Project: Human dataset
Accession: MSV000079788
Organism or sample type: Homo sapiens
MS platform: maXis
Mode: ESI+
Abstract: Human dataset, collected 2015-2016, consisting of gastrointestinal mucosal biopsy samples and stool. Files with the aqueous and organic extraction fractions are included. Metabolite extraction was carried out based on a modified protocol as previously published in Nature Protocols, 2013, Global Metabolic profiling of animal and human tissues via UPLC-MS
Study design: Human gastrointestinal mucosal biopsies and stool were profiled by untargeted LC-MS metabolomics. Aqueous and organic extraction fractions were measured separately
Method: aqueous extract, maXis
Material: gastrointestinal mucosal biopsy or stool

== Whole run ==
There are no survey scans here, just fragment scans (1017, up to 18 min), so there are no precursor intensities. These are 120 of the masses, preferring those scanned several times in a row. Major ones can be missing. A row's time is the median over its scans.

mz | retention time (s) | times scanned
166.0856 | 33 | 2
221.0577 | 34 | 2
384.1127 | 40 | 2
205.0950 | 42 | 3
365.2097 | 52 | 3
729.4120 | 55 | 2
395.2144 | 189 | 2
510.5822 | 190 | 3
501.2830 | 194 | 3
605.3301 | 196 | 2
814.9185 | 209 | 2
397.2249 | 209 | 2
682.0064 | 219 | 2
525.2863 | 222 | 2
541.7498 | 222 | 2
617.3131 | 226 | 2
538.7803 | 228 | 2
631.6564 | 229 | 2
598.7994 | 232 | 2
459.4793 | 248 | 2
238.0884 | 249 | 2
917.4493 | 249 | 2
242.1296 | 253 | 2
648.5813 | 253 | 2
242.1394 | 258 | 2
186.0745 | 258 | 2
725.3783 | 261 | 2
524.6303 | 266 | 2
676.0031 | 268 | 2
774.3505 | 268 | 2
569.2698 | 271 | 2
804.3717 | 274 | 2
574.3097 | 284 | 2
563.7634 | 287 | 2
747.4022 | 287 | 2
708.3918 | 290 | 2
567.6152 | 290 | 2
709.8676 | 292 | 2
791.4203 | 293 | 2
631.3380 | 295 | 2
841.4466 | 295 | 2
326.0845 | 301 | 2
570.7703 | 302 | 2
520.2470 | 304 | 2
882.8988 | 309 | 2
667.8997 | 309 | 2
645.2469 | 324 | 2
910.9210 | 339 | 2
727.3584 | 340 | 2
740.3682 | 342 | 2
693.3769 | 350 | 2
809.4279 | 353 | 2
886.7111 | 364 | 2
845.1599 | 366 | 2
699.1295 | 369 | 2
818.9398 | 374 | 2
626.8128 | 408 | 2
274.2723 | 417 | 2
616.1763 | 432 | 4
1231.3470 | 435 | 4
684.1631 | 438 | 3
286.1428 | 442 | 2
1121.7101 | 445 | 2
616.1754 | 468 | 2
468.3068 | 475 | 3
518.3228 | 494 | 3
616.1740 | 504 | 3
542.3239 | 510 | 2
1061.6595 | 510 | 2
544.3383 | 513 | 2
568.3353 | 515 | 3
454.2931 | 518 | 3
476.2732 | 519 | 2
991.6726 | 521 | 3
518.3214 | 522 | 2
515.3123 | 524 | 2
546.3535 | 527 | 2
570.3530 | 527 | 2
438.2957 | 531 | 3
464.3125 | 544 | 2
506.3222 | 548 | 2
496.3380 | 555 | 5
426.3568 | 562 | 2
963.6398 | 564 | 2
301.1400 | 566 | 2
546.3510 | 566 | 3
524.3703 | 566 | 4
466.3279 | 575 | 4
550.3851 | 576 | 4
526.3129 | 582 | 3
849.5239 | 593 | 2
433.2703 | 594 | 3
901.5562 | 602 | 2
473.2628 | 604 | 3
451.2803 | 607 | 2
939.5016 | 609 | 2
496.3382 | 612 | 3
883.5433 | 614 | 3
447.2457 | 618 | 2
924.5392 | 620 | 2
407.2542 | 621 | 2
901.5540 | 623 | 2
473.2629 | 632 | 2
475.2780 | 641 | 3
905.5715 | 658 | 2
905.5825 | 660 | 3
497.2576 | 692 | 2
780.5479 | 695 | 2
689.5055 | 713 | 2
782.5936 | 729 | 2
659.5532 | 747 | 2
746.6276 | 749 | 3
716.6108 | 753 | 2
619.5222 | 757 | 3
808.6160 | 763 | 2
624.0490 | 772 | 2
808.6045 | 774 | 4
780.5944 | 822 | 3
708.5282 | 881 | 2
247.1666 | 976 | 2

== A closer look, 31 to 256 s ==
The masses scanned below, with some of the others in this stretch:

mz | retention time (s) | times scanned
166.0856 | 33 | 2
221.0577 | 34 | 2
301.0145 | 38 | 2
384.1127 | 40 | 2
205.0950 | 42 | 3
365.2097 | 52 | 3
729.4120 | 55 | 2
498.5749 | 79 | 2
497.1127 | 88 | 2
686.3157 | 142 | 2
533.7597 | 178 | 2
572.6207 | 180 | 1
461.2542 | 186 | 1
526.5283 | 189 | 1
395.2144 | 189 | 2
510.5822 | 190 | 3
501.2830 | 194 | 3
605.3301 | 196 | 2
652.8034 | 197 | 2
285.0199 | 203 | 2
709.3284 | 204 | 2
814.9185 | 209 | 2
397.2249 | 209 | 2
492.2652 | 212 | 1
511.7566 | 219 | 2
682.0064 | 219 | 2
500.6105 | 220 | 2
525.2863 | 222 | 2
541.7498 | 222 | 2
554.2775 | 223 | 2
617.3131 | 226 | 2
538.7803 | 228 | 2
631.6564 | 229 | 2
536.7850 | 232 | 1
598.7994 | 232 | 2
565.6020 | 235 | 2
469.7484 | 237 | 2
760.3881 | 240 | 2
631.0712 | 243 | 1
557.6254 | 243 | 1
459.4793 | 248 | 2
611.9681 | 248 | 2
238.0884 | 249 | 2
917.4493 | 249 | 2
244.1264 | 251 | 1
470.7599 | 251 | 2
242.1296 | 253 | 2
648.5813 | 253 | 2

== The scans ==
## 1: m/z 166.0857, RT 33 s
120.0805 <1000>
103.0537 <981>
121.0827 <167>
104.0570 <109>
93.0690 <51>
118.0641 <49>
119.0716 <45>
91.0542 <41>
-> Best structure, with high confidence: Phenylalanine, NC(Cc1ccccc1)C(=O)O (C9H11NO2, [M+H]+). Confidence 0.92. Likely class: Carboxylic acids and derivatives.
Assigned peaks:
- 118.0641: C8H8N+ (CH4O2 lost)
- 103.0537: C8H7+ (CH5NO2 lost)
- 93.0690: C7H9+ (*Cc1ccccc1)
- 91.0542: C7H7+ benzyl/tropylium
Candidates for C9H11NO2 [M+H]+, with the chance of each:
- Phenylalanine, NC(Cc1ccccc1)C(=O)O: 0.92
- other: 0.08

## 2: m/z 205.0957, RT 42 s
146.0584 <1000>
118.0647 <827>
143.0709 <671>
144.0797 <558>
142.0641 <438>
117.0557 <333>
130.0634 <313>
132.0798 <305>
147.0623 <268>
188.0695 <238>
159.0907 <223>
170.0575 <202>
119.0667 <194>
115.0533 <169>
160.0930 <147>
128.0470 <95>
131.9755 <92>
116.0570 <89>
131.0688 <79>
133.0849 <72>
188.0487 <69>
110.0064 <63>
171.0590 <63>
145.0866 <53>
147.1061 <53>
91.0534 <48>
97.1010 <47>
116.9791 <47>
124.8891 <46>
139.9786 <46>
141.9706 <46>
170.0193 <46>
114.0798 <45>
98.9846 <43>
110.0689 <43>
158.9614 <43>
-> Formula C11H12N2O2, ion [M+H]+. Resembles Tryptophan (NC(Cc1c[nH]c2ccccc12)C(=O)O) but not peak for peak; possibly an isomer. Class: Organoheterocyclic compounds / Indoles and derivatives.
Assigned peaks:
- 188.0695: C11H10NO2+ (NH3 lost)
- 170.0575: C11H8NO+ (H2O + NH3 lost)
- 159.0907: C10H11N2+ (CH2O2 lost)
- 146.0584: C9H8NO+ (C2H5NO lost)
- 144.0797: C10H10N+ (CH3NO2 lost)
- 142.0641: C10H8N+ (CH5NO2 lost)
- 132.0798: C9H10N+ (C2H3NO2 lost)
- 130.0634: C9H8N+ (C2H5NO2 lost)
- 118.0647: C8H8N+ (C3H5NO2 lost)
- 115.0533: C9H7+ (C2H6N2O2 lost)
- 91.0534: C7H7+ (C4H6N2O2 lost)

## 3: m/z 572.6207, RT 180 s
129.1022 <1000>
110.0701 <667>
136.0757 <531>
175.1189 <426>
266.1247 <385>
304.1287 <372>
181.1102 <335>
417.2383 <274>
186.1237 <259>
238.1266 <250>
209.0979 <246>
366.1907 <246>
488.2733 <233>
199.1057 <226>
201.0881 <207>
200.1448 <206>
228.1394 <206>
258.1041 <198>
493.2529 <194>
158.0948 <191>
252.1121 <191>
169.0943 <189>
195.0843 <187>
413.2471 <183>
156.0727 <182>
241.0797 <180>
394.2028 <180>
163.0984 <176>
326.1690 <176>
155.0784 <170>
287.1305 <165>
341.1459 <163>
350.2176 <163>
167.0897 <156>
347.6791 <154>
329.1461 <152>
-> Low-mass fragments fit 136.0757 C8H10NO+. Possible markers: 136.0757 (tyrosine immonium).

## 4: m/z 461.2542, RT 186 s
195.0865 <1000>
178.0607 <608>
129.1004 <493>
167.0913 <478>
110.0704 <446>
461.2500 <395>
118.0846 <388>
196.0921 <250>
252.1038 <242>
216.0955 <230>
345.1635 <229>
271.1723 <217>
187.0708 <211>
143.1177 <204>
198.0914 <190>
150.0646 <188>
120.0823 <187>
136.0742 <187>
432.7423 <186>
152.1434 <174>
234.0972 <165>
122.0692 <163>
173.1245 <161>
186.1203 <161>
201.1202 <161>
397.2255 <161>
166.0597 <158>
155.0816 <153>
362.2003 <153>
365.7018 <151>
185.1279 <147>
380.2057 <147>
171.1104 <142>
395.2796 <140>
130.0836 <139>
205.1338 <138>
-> Low-mass fragments fit 152.1434 C10H18N+, 118.0846 C5H12NO2+.

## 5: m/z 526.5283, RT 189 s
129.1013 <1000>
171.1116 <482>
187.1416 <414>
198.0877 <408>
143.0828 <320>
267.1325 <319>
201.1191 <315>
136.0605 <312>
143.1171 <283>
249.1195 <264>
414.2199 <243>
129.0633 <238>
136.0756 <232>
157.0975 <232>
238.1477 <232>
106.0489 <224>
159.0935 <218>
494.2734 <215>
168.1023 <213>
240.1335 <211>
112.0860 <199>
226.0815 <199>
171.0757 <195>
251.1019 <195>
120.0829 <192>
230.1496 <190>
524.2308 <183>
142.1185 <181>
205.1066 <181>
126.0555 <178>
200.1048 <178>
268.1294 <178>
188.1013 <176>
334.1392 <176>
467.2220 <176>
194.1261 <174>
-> Low-mass fragments fit 126.0555 C6H8NO2+, 106.0489 C3H8NO3+.

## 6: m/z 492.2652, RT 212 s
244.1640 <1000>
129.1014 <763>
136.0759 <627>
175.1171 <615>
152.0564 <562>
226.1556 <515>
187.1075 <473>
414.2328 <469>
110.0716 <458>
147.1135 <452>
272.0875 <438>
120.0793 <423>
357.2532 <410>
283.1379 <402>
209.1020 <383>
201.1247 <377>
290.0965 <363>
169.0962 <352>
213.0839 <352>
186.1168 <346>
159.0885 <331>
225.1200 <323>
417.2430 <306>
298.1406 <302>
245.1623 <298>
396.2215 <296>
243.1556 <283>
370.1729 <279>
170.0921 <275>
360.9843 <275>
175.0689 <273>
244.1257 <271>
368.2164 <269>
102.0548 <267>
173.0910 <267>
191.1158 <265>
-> Low-mass fragments fit 136.0759 C8H10NO+, 102.0548 C4H8NO2+. Possible markers: 136.0759 (tyrosine immonium).

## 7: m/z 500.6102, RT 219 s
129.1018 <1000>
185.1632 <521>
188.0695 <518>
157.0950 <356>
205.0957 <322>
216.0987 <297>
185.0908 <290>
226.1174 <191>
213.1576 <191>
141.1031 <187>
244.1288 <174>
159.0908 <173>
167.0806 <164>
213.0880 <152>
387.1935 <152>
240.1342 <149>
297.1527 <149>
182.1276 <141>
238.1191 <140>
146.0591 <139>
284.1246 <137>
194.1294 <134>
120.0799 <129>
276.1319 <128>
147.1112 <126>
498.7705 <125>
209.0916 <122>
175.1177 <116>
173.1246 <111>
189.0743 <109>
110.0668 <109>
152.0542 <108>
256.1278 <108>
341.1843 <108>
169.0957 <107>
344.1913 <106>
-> Low-mass fragments fit 147.1112 C6H15N2O2+.

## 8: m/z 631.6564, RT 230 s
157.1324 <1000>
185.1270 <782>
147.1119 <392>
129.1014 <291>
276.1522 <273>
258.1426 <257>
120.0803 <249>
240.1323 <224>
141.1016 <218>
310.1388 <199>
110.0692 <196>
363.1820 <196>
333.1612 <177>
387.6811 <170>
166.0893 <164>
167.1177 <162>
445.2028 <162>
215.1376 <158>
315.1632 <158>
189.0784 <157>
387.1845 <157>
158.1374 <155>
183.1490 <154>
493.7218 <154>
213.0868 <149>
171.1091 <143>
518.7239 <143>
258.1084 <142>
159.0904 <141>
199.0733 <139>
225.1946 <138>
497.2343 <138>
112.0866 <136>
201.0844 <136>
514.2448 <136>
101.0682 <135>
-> Low-mass fragments fit 167.1177 C9H15N2O+.

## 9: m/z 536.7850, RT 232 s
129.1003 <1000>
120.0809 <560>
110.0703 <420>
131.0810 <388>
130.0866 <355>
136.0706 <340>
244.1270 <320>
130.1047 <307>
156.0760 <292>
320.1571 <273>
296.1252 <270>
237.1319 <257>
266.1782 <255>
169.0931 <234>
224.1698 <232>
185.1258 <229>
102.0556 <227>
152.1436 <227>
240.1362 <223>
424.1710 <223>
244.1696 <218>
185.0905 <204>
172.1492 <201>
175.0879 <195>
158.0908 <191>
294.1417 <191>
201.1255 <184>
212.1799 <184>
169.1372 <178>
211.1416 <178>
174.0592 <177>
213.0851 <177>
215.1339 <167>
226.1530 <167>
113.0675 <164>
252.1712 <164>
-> Low-mass fragments fit 152.1436 C10H18N+, 130.0866 C6H12NO2+, 102.0556 C4H8NO2+.

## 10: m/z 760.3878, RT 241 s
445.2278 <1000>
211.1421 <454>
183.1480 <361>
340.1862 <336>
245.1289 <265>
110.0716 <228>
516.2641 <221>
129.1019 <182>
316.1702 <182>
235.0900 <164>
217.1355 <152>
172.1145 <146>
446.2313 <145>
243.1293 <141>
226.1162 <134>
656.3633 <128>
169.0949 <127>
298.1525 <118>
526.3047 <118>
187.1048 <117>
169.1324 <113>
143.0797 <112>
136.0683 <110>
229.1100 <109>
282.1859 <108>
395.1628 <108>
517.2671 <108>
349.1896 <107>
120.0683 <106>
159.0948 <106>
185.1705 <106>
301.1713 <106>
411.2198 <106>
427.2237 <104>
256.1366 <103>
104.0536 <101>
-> Best ion formula, uncertain: C33H58N7O11S+. This scan alone may not settle the call. Confidence 0.73.
Assigned peaks:
- 243.1293: C6H19N4O6+
- 229.1100: C9H17N4OS+
- 226.1162: C10H16N3O3+
- 217.1355: C10H21N2OS+
- 211.1421: C11H19N2O2+
- 183.1480: C10H19N2O+
- 172.1145: C9H18NS+
- 169.1324: C9H17N2O+
- 159.0948: C7H15N2S+
- 143.0797: C6H11N2O2+

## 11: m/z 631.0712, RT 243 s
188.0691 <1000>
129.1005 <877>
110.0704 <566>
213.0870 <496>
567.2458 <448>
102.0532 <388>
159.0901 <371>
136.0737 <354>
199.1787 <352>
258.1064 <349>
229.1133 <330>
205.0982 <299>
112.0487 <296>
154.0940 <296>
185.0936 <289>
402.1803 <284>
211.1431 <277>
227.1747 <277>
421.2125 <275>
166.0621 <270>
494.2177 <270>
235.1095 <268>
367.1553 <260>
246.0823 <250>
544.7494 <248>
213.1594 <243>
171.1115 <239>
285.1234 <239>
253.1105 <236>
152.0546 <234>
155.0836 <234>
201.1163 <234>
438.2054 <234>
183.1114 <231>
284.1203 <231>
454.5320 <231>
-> Low-mass fragments fit 112.0487 C4H6N3O+, 102.0532 C4H8NO2+.

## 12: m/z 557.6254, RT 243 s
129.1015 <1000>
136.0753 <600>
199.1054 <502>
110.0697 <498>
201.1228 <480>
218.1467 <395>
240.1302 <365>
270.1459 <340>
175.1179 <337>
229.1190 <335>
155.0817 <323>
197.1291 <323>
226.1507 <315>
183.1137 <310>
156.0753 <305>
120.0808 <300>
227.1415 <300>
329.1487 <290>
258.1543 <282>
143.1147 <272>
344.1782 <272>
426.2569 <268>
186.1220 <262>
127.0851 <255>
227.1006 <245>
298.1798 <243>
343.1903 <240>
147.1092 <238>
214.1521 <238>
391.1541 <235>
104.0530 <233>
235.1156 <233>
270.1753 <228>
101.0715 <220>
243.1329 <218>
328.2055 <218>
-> Low-mass fragments fit 101.0715 C4H9N2O+.

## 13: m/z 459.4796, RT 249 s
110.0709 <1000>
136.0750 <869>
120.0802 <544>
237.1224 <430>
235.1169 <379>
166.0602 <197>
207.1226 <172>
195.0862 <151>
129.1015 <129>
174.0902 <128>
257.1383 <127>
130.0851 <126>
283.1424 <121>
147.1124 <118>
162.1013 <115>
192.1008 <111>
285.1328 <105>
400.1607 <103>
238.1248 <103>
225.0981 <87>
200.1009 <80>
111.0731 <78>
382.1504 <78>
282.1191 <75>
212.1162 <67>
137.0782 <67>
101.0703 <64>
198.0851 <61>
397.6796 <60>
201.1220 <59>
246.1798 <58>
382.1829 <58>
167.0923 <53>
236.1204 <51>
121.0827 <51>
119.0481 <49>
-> Low-mass fragments fit 101.0703 C4H9N2O+.

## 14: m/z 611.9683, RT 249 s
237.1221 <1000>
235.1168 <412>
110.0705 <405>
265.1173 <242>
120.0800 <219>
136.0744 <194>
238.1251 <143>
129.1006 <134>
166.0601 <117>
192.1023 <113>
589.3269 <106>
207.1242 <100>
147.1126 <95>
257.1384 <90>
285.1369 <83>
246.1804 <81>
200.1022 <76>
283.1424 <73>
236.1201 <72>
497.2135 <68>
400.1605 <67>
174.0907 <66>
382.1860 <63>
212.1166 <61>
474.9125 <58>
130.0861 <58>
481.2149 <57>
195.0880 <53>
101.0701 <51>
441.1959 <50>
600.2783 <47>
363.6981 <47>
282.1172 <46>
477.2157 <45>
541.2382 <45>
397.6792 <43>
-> Low-mass fragments fit 101.0701 C4H9N2O+.

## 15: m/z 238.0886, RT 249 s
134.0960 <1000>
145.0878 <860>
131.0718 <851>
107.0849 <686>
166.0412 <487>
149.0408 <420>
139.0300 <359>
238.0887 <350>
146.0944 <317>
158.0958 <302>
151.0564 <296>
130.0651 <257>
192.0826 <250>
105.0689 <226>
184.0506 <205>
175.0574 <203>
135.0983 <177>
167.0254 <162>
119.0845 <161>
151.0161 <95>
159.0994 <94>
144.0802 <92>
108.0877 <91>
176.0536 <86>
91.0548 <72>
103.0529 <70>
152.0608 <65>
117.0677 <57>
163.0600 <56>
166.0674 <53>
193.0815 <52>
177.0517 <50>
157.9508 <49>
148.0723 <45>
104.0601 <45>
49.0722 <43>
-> C12H16NO2S+; most likely C12H15NO2S as [M+H]+. No structure assigned. Confidence 0.95. Likely class: Carboxylic acids and derivatives.
Assigned peaks:
- 238.0887: precursor
- 192.0826: C11H14NS+ (CH2O2 lost)
- 175.0574: C11H11S+ (CH5NO2 lost)
- 166.0674: C9H12NS+ (C3H4O2 lost)
- 158.0958: C11H12N+ (CH4O2S lost)
- 151.0564: C9H11S+ (C3H5NO2 lost)
- 149.0408: C9H9S+ (C3H7NO2 lost)
- 146.0944: C10H12N+ (C2H4O2S lost)
- 144.0802: C10H10N+ (C2H6O2S lost)
- 134.0960: C9H12N+ (C3H4O2S lost)
- 130.0651: C9H8N+ (C3H8O2S lost)
- 119.0845: C9H11+ (C3H5NO2S lost)
- 107.0849: C8H11+ (C4H5NO2S lost)
- 105.0689: C8H9+ (C4H7NO2S lost)
- 103.0529: C8H7+ (C4H9NO2S lost)
- 91.0548: C7H7+ (C5H9NO2S lost)
Candidates for C12H15NO2S [M+H]+, with the chance of each:
- 2-(3,4-dimethylphenyl)-1,3-thiazolidine-4-carboxylic acid, Cc1ccc(C2NC(C(=O)O)CS2)cc1C: 0.16
- 2-(3,5-dimethylphenyl)-1,3-thiazolidine-4-carboxylic acid, Cc1cc(C)cc(C2NC(C(=O)O)CS2)c1: 0.16
- other: 0.68

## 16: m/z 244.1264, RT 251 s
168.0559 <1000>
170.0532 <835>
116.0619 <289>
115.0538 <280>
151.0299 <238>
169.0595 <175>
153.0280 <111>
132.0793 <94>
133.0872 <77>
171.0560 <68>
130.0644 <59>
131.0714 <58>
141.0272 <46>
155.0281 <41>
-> Unassigned.

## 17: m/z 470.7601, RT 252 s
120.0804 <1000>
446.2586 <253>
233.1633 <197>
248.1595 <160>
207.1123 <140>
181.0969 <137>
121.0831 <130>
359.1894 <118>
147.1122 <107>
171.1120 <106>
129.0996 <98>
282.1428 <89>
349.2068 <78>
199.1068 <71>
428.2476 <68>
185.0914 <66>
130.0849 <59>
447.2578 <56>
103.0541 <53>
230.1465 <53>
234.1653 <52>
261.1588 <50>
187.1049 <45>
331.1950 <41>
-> Low-mass fragments fit 103.0541 C8H7+.

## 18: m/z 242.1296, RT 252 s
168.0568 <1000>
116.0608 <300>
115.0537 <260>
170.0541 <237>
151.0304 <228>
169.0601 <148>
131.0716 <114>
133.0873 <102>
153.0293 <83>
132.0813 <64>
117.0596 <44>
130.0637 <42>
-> [M+H]+ of C13H20ClNO, probably threo-Dihydrobupropion, CC(NC(C)(C)C)C(O)c1cccc(Cl)c1. Confidence 0.83. Likely class: Benzene and substituted derivatives.
Assigned peaks:
- 168.0568: C9H11ClN+ (C4H10O lost)
- 132.0813: C9H10N+
- 115.0537: C9H7+
Candidates for C13H20ClNO [M+H]+, with the chance of each:
- threo-Dihydrobupropion, CC(NC(C)(C)C)C(O)c1cccc(Cl)c1: 0.83
- other: 0.17

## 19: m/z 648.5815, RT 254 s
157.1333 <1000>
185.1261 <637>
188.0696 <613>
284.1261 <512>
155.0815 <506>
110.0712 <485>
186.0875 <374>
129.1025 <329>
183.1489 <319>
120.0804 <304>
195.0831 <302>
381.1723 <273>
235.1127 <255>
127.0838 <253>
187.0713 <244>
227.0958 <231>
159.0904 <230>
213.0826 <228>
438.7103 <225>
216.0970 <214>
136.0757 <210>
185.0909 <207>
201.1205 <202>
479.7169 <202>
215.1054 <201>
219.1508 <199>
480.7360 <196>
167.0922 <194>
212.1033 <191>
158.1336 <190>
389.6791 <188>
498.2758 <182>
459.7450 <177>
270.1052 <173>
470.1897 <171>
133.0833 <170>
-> Low-mass fragments fit 157.1333 C8H17N2O+, 136.0757 C8H10NO+. Possible markers: 136.0757 (tyrosine immonium).

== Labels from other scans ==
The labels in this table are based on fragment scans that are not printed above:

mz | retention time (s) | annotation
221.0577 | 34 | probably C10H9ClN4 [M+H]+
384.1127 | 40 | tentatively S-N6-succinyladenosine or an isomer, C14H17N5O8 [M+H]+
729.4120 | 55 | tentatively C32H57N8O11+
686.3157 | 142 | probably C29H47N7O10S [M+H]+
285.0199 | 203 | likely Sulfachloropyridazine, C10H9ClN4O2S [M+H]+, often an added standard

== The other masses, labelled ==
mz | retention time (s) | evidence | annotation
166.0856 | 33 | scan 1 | Phenylalanine, C9H11NO2 [M+H]+
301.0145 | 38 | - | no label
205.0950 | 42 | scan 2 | tentatively Tryptophan or an isomer, C11H12N2O2 [M+H]+
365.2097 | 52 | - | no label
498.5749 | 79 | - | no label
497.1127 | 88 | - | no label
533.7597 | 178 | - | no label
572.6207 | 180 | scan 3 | no label
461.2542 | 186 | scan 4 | no label
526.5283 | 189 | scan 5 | no label
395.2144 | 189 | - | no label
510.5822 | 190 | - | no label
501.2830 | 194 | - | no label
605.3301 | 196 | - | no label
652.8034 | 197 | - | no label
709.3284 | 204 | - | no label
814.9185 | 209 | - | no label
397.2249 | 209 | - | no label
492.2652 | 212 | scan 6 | no label
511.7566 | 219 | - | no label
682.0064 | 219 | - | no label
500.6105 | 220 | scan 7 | no label
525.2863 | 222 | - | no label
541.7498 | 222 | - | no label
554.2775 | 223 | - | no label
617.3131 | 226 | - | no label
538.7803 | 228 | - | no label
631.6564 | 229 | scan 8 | no label
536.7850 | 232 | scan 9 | no label
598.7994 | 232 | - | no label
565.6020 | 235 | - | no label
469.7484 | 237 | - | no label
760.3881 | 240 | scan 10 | tentatively C33H58N7O11S+
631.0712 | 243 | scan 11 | no label
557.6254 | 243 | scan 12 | no label
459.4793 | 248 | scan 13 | no label
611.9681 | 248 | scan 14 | no label
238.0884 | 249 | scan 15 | probably C12H15NO2S [M+H]+
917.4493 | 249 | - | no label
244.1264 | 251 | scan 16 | no label
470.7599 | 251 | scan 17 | no label
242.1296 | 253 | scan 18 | likely threo-Dihydrobupropion, C13H20ClNO [M+H]+
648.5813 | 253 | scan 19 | no label